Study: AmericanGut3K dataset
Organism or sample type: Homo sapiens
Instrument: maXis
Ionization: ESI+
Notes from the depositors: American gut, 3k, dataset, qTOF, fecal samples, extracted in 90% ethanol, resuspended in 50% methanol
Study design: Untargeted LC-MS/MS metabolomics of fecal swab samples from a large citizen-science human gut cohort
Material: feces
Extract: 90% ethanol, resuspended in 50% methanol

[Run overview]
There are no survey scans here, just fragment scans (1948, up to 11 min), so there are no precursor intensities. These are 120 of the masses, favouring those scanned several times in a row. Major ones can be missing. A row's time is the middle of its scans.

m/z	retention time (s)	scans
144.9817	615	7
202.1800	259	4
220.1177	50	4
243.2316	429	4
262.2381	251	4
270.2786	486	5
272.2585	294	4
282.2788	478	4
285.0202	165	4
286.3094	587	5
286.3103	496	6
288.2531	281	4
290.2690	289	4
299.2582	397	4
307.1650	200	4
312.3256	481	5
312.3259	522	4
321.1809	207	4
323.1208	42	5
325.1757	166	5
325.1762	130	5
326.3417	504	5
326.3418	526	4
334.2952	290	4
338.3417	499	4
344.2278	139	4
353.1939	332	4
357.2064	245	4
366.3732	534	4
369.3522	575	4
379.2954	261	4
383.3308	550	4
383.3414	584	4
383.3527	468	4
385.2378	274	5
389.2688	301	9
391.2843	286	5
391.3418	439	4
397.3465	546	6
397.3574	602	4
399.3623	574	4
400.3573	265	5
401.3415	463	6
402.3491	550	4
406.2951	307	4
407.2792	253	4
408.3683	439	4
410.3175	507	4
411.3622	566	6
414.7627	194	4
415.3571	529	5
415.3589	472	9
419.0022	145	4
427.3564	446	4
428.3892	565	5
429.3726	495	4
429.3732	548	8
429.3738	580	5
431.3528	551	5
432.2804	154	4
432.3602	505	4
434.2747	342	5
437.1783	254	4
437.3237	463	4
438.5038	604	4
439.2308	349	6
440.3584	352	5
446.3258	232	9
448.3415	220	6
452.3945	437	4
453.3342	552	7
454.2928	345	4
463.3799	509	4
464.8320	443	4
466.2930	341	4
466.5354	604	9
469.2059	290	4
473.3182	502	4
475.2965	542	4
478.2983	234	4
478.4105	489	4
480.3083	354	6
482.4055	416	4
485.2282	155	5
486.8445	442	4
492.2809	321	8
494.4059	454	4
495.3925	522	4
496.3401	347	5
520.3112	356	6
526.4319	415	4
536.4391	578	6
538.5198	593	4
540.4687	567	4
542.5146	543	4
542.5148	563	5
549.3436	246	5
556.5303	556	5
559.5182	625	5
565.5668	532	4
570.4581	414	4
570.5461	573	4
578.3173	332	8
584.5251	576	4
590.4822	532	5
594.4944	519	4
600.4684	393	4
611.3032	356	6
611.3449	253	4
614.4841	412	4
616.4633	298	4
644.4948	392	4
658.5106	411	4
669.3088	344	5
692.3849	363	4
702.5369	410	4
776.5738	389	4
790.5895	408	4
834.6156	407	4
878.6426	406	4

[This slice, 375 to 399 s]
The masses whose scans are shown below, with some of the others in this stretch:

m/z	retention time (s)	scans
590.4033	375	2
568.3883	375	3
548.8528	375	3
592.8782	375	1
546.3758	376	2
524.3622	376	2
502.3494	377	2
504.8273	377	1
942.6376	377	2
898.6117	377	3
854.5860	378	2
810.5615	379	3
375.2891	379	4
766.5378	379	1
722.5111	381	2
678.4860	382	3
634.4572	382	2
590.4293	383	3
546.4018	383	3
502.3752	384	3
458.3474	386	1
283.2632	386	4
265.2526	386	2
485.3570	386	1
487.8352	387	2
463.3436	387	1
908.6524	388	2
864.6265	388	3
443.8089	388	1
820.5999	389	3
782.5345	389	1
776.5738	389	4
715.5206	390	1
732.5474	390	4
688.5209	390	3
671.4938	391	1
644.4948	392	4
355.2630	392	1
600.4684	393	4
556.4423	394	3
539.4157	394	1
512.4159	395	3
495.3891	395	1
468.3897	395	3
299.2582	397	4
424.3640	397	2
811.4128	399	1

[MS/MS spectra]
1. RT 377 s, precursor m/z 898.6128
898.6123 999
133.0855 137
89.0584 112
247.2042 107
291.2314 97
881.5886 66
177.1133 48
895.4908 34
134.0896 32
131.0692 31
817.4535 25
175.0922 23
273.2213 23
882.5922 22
Best ion formula, uncertain: C45H88NO16+. A better scan would help confirm this.
Annotated peaks: 898.6123: precursor; 291.2314: C19H31O2+; 273.2213: C19H29O+; 247.2042: C17H27O+; 177.1133: C11H15NO+•; 133.0855: C6H13O3+; 131.0692: C6H11O3+

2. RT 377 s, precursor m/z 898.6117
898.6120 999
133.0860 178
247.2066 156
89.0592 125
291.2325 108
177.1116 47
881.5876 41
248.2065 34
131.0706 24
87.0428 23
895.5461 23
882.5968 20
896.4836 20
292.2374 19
Tentatively CCCCCCCCCc1ccc(OCCOCCOCCOCCOCCOCCOCCOCCOCCOCCOCCOCCOCCOCCOCCO)cc1 or a related isomer (C45H84O16, [M+NH4]+).
Annotated peaks: 898.6120: precursor; 291.2325: C19H31O2+; 247.2066: C17H27O+; 177.1116: C8H17O4+; 133.0860: C6H13O3+; 131.0706: C6H11O3+; 89.0592: C4H9O2+
Candidates for C45H84O16 [M+NH4]+, with the chance of each: CCCCCCCCCc1ccc(OCCOCCOCCOCCOCCOCCOCCOCCOCCOCCOCCOCCOCCOCCOCCO)cc1 (0.19); CCCCCCC(C)(C)c1ccc(OCCOCCOCCOCCOCCOCCOCCOCCOCCOCCOCCOCCOCCOCCOCCO)cc1 (0.11); none of these (0.70)

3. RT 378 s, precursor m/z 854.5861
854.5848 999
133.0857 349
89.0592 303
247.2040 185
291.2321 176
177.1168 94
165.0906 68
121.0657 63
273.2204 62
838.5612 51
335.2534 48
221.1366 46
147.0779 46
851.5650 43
Tentatively CCCCCCCCCc1ccc(OCCOCCOCCOCCOCCOCCOCCOCCOCCOCCOCCOCCOCCOCCO)cc1 or a related isomer (C43H80O15, [M+NH4]+).
Annotated peaks: 854.5848: precursor; 291.2321: C19H31O2+; 273.2204: C19H29O+; 247.2040: C17H27O+; 221.1366: C10H21O5+; 165.0906: C10H13O2+; 133.0857: C6H13O3+; 89.0592: C4H9O2+
Candidates for C43H80O15 [M+NH4]+, with the chance of each: CCCCCCCCCc1ccc(OCCOCCOCCOCCOCCOCCOCCOCCOCCOCCOCCOCCOCCOCCO)cc1 (0.41); CCCCCCC(C)(C)c1ccc(OCCOCCOCCOCCOCCOCCOCCOCCOCCOCCOCCOCCOCCOCCO)cc1 (0.19); none of these (0.40)

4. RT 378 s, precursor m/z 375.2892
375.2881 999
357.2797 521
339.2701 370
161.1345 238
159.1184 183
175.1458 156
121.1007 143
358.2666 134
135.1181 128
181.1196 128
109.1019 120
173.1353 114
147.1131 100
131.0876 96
Composition C24H39O3+; not identified further.

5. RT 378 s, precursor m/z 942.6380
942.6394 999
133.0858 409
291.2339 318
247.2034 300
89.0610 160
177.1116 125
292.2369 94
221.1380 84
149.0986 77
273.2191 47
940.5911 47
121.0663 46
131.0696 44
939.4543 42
No formula scored well. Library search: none.

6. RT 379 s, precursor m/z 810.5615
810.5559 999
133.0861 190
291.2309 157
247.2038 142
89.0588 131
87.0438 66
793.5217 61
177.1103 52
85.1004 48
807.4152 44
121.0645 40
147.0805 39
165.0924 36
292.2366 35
Tentatively CCCCCCCCCc1ccc(OCCOCCOCCOCCOCCOCCOCCOCCOCCOCCOCCOCCOCCO)cc1 (C41H76O14, [M+NH4]+). A better scan would help confirm this.
Annotated peaks: 810.5559: precursor; 291.2309: C19H31O2+; 247.2038: C17H27O+; 147.0805: C10H11O+; 133.0861: C6H13O3+; 121.0645: C8H9O+; 89.0588: C4H9O2+; 87.0438: C4H7O2+; 85.1004: C6H13+
Candidates for C41H76O14 [M+NH4]+, with the chance of each: CCCCCCCCCc1ccc(OCCOCCOCCOCCOCCOCCOCCOCCOCCOCCOCCOCCOCCO)cc1 (0.58); none of these (0.42)

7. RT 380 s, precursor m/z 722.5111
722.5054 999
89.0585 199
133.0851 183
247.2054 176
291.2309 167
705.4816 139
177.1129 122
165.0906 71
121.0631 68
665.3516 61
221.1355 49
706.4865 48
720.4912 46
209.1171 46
Tentatively CCCCCCCCCc1ccc(OCCOCCOCCOCCOCCOCCOCCOCCOCCOCCOCCO)cc1 (C37H68O12, [M+NH4]+).
Annotated peaks: 722.5054: precursor; 291.2309: C19H31O2+; 247.2054: C17H27O+; 209.1171: C12H17O3+; 177.1129: C8H17O4+; 165.0906: C10H13O2+; 133.0851: C6H13O3+; 89.0585: C4H9O2+
Candidates for C37H68O12 [M+NH4]+, with the chance of each: CCCCCCCCCc1ccc(OCCOCCOCCOCCOCCOCCOCCOCCOCCOCCOCCO)cc1 (0.65); none of these (0.35)

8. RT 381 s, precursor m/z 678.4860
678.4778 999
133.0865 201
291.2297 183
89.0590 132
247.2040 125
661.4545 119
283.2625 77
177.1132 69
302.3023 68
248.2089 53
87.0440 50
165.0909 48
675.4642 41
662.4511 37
Low-mass fragments fit 133.0865 C6H13O3+, 89.0590 C4H9O2+, 87.0440 C4H7O2+. No formula scored well. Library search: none.

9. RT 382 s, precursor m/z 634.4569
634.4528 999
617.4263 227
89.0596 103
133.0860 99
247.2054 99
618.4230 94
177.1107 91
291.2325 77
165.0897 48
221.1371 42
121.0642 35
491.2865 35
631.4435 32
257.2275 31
Composition C33H64NO10+; not identified further.
Annotated peaks: 634.4528: precursor; 618.4230: C32H60NO10+ (CH4 lost); 617.4263: C33H61O10+ (NH3 lost); 491.2865: C24H43O10+ (C9H21N lost); 291.2325: C19H31O2+; 257.2275: C19H29+; 247.2054: C17H27O+; 221.1371: C10H21O5+; 177.1107: C8H17O4+; 165.0897: C10H13O2+; 133.0860: C6H13O3+; 121.0642: C8H9O+; 89.0596: C4H9O2+

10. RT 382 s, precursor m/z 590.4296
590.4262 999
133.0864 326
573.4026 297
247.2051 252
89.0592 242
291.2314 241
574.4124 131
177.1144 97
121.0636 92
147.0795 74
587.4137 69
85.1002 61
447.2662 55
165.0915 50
Best ion formula, uncertain: C31H60NO9+.
Annotated peaks: 590.4262: precursor; 291.2314: C19H31O2+; 247.2051: C17H27O+; 165.0915: C10H13O2+; 147.0795: C10H11O+; 121.0636: C8H9O+; 85.1002: C6H13+

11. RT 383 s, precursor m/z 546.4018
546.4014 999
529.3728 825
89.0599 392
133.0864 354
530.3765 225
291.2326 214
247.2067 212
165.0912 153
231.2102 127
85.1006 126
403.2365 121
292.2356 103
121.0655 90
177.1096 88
Ion C29H56NO8+, likely [M+NH4]+ of C29H52O8; structure open.
Annotated peaks: 546.4014: precursor; 529.3728: C29H53O8+ (NH3 lost); 291.2326: C19H31O2+; 247.2067: C17H27O+; 231.2102: C17H27+; 165.0912: C10H13O2+; 121.0655: C8H9O+; 85.1006: C6H13+
Candidates for C29H52O8 [M+NH4]+, with the chance of each: CCCCCCC(C)(C)c1ccc(OCCOCCOCCOCCOCCOCCOCCO)cc1 (0.21); CCCCCCCCCc1ccc(OCCOCCOCCOCCOCCOCCOCCO)cc1 (0.12); none of these (0.67)

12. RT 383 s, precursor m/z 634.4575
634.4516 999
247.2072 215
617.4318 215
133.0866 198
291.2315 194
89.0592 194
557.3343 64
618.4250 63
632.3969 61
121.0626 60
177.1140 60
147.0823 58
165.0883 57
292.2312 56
Composition C33H64NO10+; not identified further.

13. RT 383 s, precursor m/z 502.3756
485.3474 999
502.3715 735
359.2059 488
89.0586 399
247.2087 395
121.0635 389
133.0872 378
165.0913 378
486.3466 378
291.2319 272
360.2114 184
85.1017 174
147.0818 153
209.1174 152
Ion C27H52NO7+, likely [M+NH4]+ of C27H48O7; structure open.
Annotated peaks: 502.3715: precursor; 485.3474: C27H49O7+ (NH3 lost); 359.2059: C18H31O7+ (C9H21N lost); 209.1174: C12H17O3+; 165.0913: C10H13O2+; 121.0635: C8H9O+; 85.1017: C6H13+
Candidates for C27H48O7 [M+NH4]+, with the chance of each: CCCCCCC(C)(C)c1ccc(OCCOCCOCCOCCOCCOCCO)cc1 (0.50); none of these (0.50)

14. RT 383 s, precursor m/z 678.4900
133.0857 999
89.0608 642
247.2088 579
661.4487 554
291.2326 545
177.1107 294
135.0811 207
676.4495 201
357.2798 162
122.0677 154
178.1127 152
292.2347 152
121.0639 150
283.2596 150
Low-mass fragments fit 135.0811 C9H11O+. No formula scored well. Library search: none.

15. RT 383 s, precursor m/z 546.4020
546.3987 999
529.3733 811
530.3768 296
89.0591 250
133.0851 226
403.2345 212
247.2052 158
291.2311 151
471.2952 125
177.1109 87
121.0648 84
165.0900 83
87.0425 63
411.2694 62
Ion C29H56NO8+, likely [M+NH4]+ of C29H52O8; structure open.
Annotated peaks: 546.3987: precursor; 529.3733: C29H53O8+ (NH3 lost); 291.2311: C19H31O2+; 247.2052: C17H27O+; 165.0900: C10H13O2+; 121.0648: C8H9O+
Candidates for C29H52O8 [M+NH4]+, with the chance of each: CCCCCCC(C)(C)c1ccc(OCCOCCOCCOCCOCCOCCOCCO)cc1 (0.21); CCCCCCCCCc1ccc(OCCOCCOCCOCCOCCOCCOCCO)cc1 (0.12); none of these (0.67)

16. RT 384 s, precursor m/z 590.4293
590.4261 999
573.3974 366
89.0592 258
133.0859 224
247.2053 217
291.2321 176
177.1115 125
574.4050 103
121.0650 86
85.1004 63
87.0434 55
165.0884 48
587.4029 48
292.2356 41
Ion C31H60NO9+, likely [M+NH4]+ of C31H56O9; structure open.
Annotated peaks: 590.4261: precursor; 573.3974: C31H57O9+ (NH3 lost); 291.2321: C19H31O2+; 247.2053: C17H27O+; 121.0650: C8H9O+; 87.0434: C4H7O2+; 85.1004: C6H13+
Candidates for C31H56O9 [M+NH4]+, with the chance of each: CCCCCCC(C)(C)c1ccc(OCCOCCOCCOCCOCCOCCOCCOCCO)cc1 (0.19); CCCCCCCCCc1ccc(OCCOCCOCCOCCOCCOCCOCCOCCO)cc1 (0.18); none of these (0.63)

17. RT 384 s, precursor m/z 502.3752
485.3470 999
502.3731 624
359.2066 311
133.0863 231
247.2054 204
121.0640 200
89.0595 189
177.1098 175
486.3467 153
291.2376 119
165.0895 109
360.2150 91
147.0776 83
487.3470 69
Ion C27H52NO7+, likely [M+NH4]+ of C27H48O7; structure open.
Annotated peaks: 502.3731: precursor; 485.3470: C27H49O7+ (NH3 lost); 359.2066: C18H31O7+ (C9H21N lost); 247.2054: C17H27O+; 121.0640: C8H9O+
Candidates for C27H48O7 [M+NH4]+, with the chance of each: CCCCCCC(C)(C)c1ccc(OCCOCCOCCOCCOCCOCCO)cc1 (0.50); none of these (0.50)

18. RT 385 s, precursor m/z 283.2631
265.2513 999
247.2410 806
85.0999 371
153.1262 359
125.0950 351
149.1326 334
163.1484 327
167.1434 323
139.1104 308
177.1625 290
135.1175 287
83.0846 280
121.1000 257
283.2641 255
Composition C18H35O2+; not identified further.
Annotated peaks: 283.2641: precursor; 265.2513: C18H33O+ (H2O lost); 247.2410: C18H31+ (2 H2O lost); 167.1434: C11H19O+ (C7H16O lost); 153.1262: C10H17O+ (C8H18O lost); 149.1326: C11H17+; 135.1175: C10H15+; 125.0950: C8H13O+ (C10H22O lost); 121.1000: C9H13+; 83.0846: C6H11+

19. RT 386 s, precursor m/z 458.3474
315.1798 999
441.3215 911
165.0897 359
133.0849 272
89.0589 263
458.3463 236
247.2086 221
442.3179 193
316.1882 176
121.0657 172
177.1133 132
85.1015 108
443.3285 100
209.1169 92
Ion C25H48NO6+, likely [M+NH4]+ of C25H44O6; structure open. Likely class: Benzene and substituted derivatives.
Annotated peaks: 458.3463: precursor; 442.3179: C24H44NO6+ (CH4 lost); 441.3215: C25H45O6+ (NH3 lost); 315.1798: C16H27O6+ (C9H21N lost); 209.1169: C12H17O3+; 165.0897: C10H13O2+; 85.1015: C6H13+
Candidates for C25H44O6 [M+NH4]+, with the chance of each: CCCCCCC(C)(C)c1ccc(OCCOCCOCCOCCOCCO)cc1 (0.50); CCCCCCCCCc1ccc(OCCOCCOCCOCCOCCO)cc1 (0.06); CCC(C)CCC(CC)c1ccc(OCCOCCOCCOCCOCCO)cc1 (0.04); CCCCCC(C)(CC)c1ccc(OCCOCCOCCOCCOCCO)cc1 (0.04); none of these (0.36)

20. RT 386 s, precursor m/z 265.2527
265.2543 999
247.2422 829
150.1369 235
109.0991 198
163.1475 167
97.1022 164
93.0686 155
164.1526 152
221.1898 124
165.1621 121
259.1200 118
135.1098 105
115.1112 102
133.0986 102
Neutral losses: H2O to 247.2422. Candidate ion formulas, none certain: C18H33O+ 0.87. Under C18H33O+: peaks explained: 247.2422 C18H31+, 221.1898 C15H25O+, 163.1475 C12H19+, 115.1112 C7H15O+. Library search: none.

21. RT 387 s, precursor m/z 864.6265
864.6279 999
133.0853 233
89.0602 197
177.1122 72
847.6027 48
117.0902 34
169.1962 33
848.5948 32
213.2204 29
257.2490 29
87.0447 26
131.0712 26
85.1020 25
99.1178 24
Ion C42H90NO16+, likely [M+NH4]+ of C42H86O16; structure open.
Annotated peaks: 864.6279: precursor; 848.5948: C41H86NO16+ (CH4 lost); 847.6027: C42H87O16+ (NH3 lost); 213.2204: C14H29O+; 177.1122: C8H17O4+; 133.0853: C6H13O3+; 117.0902: C6H13O2+; 89.0602: C4H9O2+; 87.0447: C4H7O2+; 85.1020: C6H13+

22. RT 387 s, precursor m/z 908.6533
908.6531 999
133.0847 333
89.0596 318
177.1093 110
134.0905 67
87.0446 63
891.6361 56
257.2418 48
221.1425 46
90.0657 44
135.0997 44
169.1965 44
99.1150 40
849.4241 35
Ion C44H94NO17+, likely [M+NH4]+ of C44H90O17; structure open.
Annotated peaks: 908.6531: precursor; 133.0847: C6H13O3+; 89.0596: C4H9O2+; 87.0446: C4H7O2+
Candidates for C44H90O17 [M+NH4]+, with the chance of each: CCCCCCCCCCCCOCCOCCOCCOCCOCCOCCOCCOCCOCCOCCOCCOCCOCCOCCOCCOCCO (0.44); none of these (0.56)

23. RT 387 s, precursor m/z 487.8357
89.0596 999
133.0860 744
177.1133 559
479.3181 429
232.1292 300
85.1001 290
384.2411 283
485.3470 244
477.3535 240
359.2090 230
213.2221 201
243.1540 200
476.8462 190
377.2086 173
Low-mass fragments fit 133.0860 C6H13O3+, 89.0596 C4H9O2+, 85.1001 C6H13+. No formula scored well. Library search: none.

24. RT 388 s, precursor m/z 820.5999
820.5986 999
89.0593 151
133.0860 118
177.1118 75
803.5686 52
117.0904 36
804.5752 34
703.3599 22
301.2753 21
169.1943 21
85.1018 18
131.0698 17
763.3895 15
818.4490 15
Ion C40H86NO15+, likely [M+NH4]+ of C40H82O15; structure open. Likely class: Organooxygen compounds.
Annotated peaks: 820.5986: precursor; 803.5686: C40H83O15+ (NH3 lost); 301.2753: C21H35N+•; 177.1118: C8H17O4+; 169.1943: C12H25+; 133.0860: C6H13O3+; 131.0698: C6H11O3+; 117.0904: C6H13O2+; 89.0593: C4H9O2+; 85.1018: C6H13+
Candidates for C40H82O15 [M+NH4]+, with the chance of each: CCCCCCCCCCCCOCCOCCOCCOCCOCCOCCOCCOCCOCCOCCOCCOCCOCCOCCO (0.44); none of these (0.56)

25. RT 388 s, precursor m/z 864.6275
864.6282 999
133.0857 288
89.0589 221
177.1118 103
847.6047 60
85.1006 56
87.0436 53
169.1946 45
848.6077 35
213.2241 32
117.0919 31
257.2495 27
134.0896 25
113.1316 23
Ion C42H90NO16+, likely [M+NH4]+ of C42H86O16; structure open.
Annotated peaks: 864.6282: precursor; 177.1118: C8H17O4+; 169.1946: C12H25+; 133.0857: C6H13O3+; 113.1316: C8H17+; 89.0589: C4H9O2+; 87.0436: C4H7O2+; 85.1006: C6H13+

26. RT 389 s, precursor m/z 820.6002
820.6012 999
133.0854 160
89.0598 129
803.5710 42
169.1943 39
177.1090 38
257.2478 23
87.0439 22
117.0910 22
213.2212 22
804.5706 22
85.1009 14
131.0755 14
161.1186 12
Ion C40H86NO15+, likely [M+NH4]+ of C40H82O15; structure open. Likely class: Organooxygen compounds.
Annotated peaks: 820.6012: precursor; 804.5706: C39H82NO15+ (CH4 lost); 803.5710: C40H83O15+ (NH3 lost); 257.2478: C16H33O2+; 213.2212: C14H29O+; 169.1943: C12H25+; 133.0854: C6H13O3+; 117.0910: C6H13O2+; 89.0598: C4H9O2+; 87.0439: C4H7O2+; 85.1009: C6H13+
Candidates for C40H82O15 [M+NH4]+, with the chance of each: CCCCCCCCCCCCOCCOCCOCCOCCOCCOCCOCCOCCOCCOCCOCCOCCOCCOCCO (0.44); none of these (0.56)

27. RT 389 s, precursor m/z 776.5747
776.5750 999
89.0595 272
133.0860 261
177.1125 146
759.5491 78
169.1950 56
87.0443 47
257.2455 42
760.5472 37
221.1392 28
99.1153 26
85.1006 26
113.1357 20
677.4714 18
Tentatively CCCCCCCCCCCCOCCOCCOCCOCCOCCOCCOCCOCCOCCOCCOCCOCCOCCO or a related isomer (C38H78O14, [M+NH4]+). Likely class: Organooxygen compounds.
Annotated peaks: 776.5750: precursor; 759.5491: C38H79O14+ (NH3 lost); 257.2455: C16H33O2+; 221.1392: C10H21O5+; 177.1125: C8H17O4+; 169.1950: C12H25+; 133.0860: C6H13O3+; 89.0595: C4H9O2+; 87.0443: C4H7O2+; 85.1006: C6H13+
Candidates for C38H78O14 [M+NH4]+, with the chance of each: CCCCCCCCCCCCOCCOCCOCCOCCOCCOCCOCCOCCOCCOCCOCCOCCOCCO (0.37); none of these (0.63)

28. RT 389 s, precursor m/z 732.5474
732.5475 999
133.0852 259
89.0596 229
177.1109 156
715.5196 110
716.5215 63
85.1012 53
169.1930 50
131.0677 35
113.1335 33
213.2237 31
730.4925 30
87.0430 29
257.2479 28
Tentatively CCCCCCCCCCCCOCCOCCOCCOCCOCCOCCOCCOCCOCCOCCOCCOCCO or a related isomer (C36H74O13, [M+NH4]+). Likely class: Organooxygen compounds.
Annotated peaks: 732.5475: precursor; 715.5196: C36H75O13+ (NH3 lost); 257.2479: C16H33O2+; 177.1109: C8H17O4+; 133.0852: C6H13O3+; 89.0596: C4H9O2+; 87.0430: C4H7O2+; 85.1012: C6H13+
Candidates for C36H74O13 [M+NH4]+, with the chance of each: CCCCCCCCCCCCOCCOCCOCCOCCOCCOCCOCCOCCOCCOCCOCCOCCO (0.42); none of these (0.58)

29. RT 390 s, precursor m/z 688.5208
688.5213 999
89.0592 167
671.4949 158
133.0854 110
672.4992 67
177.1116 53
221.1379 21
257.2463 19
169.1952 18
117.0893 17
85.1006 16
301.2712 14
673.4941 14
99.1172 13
Ion C34H74NO12+, likely [M+NH4]+ of C34H70O12; structure open. Likely class: Organooxygen compounds.
Annotated peaks: 688.5213: precursor; 671.4949: C34H71O12+ (NH3 lost); 301.2712: C18H37O3+; 257.2463: C16H33O2+; 221.1379: C10H21O5+; 177.1116: C8H17O4+; 169.1952: C12H25+; 133.0854: C6H13O3+; 99.1172: C7H15+; 89.0592: C4H9O2+; 85.1006: C6H13+
Candidates for C34H70O12 [M+NH4]+, with the chance of each: CCCCCCCCCCCCOCCOCCOCCOCCOCCOCCOCCOCCOCCOCCOCCO (0.48); none of these (0.52)

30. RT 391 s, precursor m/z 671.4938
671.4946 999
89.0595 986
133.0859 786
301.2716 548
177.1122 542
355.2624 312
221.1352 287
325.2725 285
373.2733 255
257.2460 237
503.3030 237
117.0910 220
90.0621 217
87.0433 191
Elutes with scan 29, and together they fit one molecule, C34H70O12, as [M+NH4]+ there and [M+H]+ here. That would make the ion C34H71O12+.
Annotated peaks: 671.4946: precursor; 503.3030: C22H47O12+ (C12H24 lost); 355.2624: C24H35O2+; 325.2725: C20H37O3+; 301.2716: C18H37O3+; 257.2460: C16H33O2+; 177.1122: C8H17O4+; 133.0859: C6H13O3+; 117.0910: C6H13O2+; 89.0595: C4H9O2+; 87.0433: C4H7O2+
Candidates for C34H70O12 [M+H]+, with the chance of each: CCCCCCCCCCCCOCCOCCOCCOCCOCCOCCOCCOCCOCCOCCOCCO (0.45); none of these (0.55)

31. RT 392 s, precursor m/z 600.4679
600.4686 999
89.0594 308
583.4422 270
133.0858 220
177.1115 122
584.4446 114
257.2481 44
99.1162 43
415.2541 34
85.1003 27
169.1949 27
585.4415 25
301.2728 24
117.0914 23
C30H62O10, [M+NH4]+: Polidocanol or an isomer (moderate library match). CCCCCCCCCCCCOCCOCCOCCOCCOCCOCCOCCOCCOCCO Branching and double-bond position are not determined by this spectrum. (Organic oxygen compounds > Organooxygen compounds).
Annotated peaks: 600.4686: precursor; 583.4422: C30H63O10+ (NH3 lost); 415.2541: C18H39O10+ (C12H27N lost); 301.2728: C18H37O3+; 257.2481: C16H33O2+; 177.1115: C8H17O4+; 169.1949: C12H25+; 133.0858: C6H13O3+; 117.0914: C6H13O2+; 99.1162: C7H15+; 89.0594: C4H9O2+; 85.1003: C6H13+

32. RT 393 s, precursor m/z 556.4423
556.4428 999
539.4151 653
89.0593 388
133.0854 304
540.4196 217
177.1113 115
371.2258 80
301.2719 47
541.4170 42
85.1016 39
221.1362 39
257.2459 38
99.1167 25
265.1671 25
Tentatively Octaethylene glycol monododecyl ether, CCCCCCCCCCCCOCCOCCOCCOCCOCCOCCOCCOCCO or a related isomer (C28H58O9, [M+NH4]+). Likely class: Organooxygen compounds.
Annotated peaks: 556.4428: precursor; 539.4151: C28H59O9+ (NH3 lost); 371.2258: C16H35O9+ (C12H27N lost); 301.2719: C18H37O3+; 257.2459: C16H33O2+; 177.1113: C8H17O4+; 133.0854: C6H13O3+; 89.0593: C4H9O2+; 85.1016: C6H13+

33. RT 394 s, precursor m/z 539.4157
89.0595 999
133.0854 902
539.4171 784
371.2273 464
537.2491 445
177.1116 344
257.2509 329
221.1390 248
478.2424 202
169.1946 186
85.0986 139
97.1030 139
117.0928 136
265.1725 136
Elutes with scan 32, and together they fit one molecule, C28H58O9, as [M+NH4]+ there and [M+H]+ here. So this ion is probably C28H59O9+.
Annotated peaks: 539.4171: precursor; 371.2273: C16H35O9+ (C12H24 lost); 221.1390: C10H21O5+; 177.1116: C8H17O4+; 169.1946: C12H25+; 133.0854: C6H13O3+; 89.0595: C4H9O2+
Candidates for C28H58O9 [M+H]+, with the chance of each: Octaethylene glycol monododecyl ether, CCCCCCCCCCCCOCCOCCOCCOCCOCCOCCOCCOCCO (0.24); none of these (0.76)

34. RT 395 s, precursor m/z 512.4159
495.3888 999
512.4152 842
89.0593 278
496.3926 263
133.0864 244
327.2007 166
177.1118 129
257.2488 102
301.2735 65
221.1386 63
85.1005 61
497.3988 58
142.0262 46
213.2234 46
Tentatively Dodecylheptaglycol, CCCCCCCCCCCCOCCOCCOCCOCCOCCOCCOCCO or a related isomer (C26H54O8, [M+NH4]+). Likely class: Organooxygen compounds.
Annotated peaks: 512.4152: precursor; 495.3888: C26H55O8+ (NH3 lost); 327.2007: C14H31O8+ (C12H27N lost); 221.1386: C10H21O5+; 177.1118: C8H17O4+; 133.0864: C6H13O3+; 89.0593: C4H9O2+; 85.1005: C6H13+

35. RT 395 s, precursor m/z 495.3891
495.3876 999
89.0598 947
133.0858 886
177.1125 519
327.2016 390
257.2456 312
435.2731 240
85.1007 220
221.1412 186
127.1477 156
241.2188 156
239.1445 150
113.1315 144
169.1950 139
Comes out with scan 34, and together they fit one molecule, C26H54O8, as [M+NH4]+ there and [M+H]+ here. So this ion is probably C26H55O8+.
Annotated peaks: 495.3876: precursor; 327.2016: C14H31O8+ (C12H24 lost); 257.2456: C16H33O2+; 177.1125: C8H17O4+; 169.1950: C12H25+; 133.0858: C6H13O3+; 127.1477: C9H19+; 113.1315: C8H17+; 89.0598: C4H9O2+; 85.1007: C6H13+
Candidates for C26H54O8 [M+H]+, with the chance of each: Dodecylheptaglycol, CCCCCCCCCCCCOCCOCCOCCOCCOCCOCCOCCO (0.48); none of these (0.52)

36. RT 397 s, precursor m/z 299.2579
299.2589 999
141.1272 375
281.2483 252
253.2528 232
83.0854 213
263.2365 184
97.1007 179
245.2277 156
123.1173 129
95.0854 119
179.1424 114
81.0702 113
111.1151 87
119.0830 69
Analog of FA 18:2; mass difference +18.0106, +H2O. That gives C18H35O3+. The link is tentative.
Annotated peaks: 299.2589: precursor; 281.2483: C18H33O2+ (H2O lost); 263.2365: C18H31O+ (2 H2O lost); 141.1272: C9H17O+ (C9H18O2 lost); 123.1173: C9H15+ (C9H20O3 lost); 97.1007: C7H13+; 95.0854: C7H11+; 83.0854: C6H11+; 81.0702: C6H9+

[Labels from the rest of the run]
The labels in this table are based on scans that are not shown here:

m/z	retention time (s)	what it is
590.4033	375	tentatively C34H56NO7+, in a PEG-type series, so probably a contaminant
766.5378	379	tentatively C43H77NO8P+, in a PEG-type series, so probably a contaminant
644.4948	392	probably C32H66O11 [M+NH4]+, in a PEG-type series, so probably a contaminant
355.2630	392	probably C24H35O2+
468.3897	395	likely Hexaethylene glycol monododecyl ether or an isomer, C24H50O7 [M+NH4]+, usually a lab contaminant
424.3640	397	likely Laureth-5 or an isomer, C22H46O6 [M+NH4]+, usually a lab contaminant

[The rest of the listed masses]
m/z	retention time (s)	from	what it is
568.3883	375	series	likely an ethoxylated polymer, in a series with steps of C2H4O
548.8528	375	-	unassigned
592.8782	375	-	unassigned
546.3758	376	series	likely an ethoxylated polymer, in a series with steps of C2H4O
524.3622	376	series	likely an ethoxylated polymer, in a series with steps of C2H4O
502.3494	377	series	likely an ethoxylated polymer, in a series with steps of C2H4O
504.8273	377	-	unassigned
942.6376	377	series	likely an ethoxylated polymer, in a series with steps of C2H4O
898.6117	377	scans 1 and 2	tentatively CCCCCCCCCc1ccc(OCCOCCOCCOCCOCCOCCOCCOCCOCCOCCOCCOCCOCCOCCOCCO)cc1 or an isomer, C45H84O16 [M+NH4]+, usually a lab contaminant
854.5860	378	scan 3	tentatively CCCCCCCCCc1ccc(OCCOCCOCCOCCOCCOCCOCCOCCOCCOCCOCCOCCOCCOCCO)cc1 or an isomer, C43H80O15 [M+NH4]+, usually a lab contaminant
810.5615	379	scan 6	tentatively CCCCCCCCCc1ccc(OCCOCCOCCOCCOCCOCCOCCOCCOCCOCCOCCOCCOCCO)cc1, C41H76O14 [M+NH4]+, usually a lab contaminant
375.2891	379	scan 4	probably C24H39O3+
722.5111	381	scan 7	tentatively CCCCCCCCCc1ccc(OCCOCCOCCOCCOCCOCCOCCOCCOCCOCCOCCO)cc1, C37H68O12 [M+NH4]+, usually a lab contaminant
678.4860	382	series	likely an ethoxylated polymer, in a series with steps of C2H4O
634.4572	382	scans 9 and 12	C33H64NO10+, in a PEG-type series, so probably a contaminant
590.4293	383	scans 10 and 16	probably C31H56O9 [M+NH4]+, in a PEG-type series, so probably a contaminant
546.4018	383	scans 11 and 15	probably C29H52O8 [M+NH4]+, in a PEG-type series, so probably a contaminant
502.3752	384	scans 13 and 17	probably C27H48O7 [M+NH4]+, in a PEG-type series, so probably a contaminant
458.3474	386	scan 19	probably C25H44O6 [M+NH4]+, in a PEG-type series, so probably a contaminant
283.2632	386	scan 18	C18H35O2+
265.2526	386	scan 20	unassigned
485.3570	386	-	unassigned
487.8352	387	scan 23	unassigned
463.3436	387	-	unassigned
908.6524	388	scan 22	probably C44H90O17 [M+NH4]+, in a PEG-type series, so probably a contaminant
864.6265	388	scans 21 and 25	probably C42H86O16 [M+NH4]+, in a PEG-type series, so probably a contaminant
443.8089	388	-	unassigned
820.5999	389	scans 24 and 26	probably C40H82O15 [M+NH4]+, in a PEG-type series, so probably a contaminant
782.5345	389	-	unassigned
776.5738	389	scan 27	tentatively CCCCCCCCCCCCOCCOCCOCCOCCOCCOCCOCCOCCOCCOCCOCCOCCOCCO or an isomer, C38H78O14 [M+NH4]+, usually a lab contaminant
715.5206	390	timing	probably [M+H]+ of the molecule that gives 732.5474 (C36H74O13), usually a lab contaminant
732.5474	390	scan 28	tentatively CCCCCCCCCCCCOCCOCCOCCOCCOCCOCCOCCOCCOCCOCCOCCOCCO or an isomer, C36H74O13 [M+NH4]+, usually a lab contaminant
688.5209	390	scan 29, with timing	probably [M+NH4]+ of the molecule that gives 671.4938 (C34H70O12)
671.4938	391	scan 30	probably C34H70O12 [M+H]+
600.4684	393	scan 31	tentatively Polidocanol or an isomer, C30H62O10 [M+NH4]+, usually a lab contaminant
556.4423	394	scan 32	tentatively Octaethylene glycol monododecyl ether or an isomer, C28H58O9 [M+NH4]+, usually a lab contaminant
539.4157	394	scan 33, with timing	probably [M+H]+ of the molecule that gives 556.4423 (tentatively Octaethylene glycol monododecyl ether or an isomer), usually a lab contaminant
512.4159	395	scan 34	tentatively Dodecylheptaglycol or an isomer, C26H54O8 [M+NH4]+, usually a lab contaminant
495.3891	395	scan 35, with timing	probably [M+H]+ of the molecule that gives 512.4159 (tentatively Dodecylheptaglycol or an isomer), usually a lab contaminant
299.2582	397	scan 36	C18H35O3+
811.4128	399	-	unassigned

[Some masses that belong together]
- At 390 s, 2 masses probably come from one molecule, tentatively CCCCCCCCCCCCOCCOCCOCCOCCOCCOCCOCCOCCOCCOCCOCCOCCO or an isomer (C36H74O13), usually a lab contaminant: 732.5474 [M+NH4]+ and 715.5206 [M+H]+.
- At 391 s, 2 masses probably come from one molecule, C34H70O12: 671.4938 [M+H]+ and 688.5209 [M+NH4]+.
- At 394 s, 2 masses probably come from one molecule, tentatively Octaethylene glycol monododecyl ether or an isomer (C28H58O9), usually a lab contaminant: 556.4423 [M+NH4]+ and 539.4157 [M+H]+.
- At 395 s, 2 masses probably come from one molecule, tentatively Dodecylheptaglycol or an isomer (C26H54O8), usually a lab contaminant: 512.4159 [M+NH4]+ and 495.3891 [M+H]+.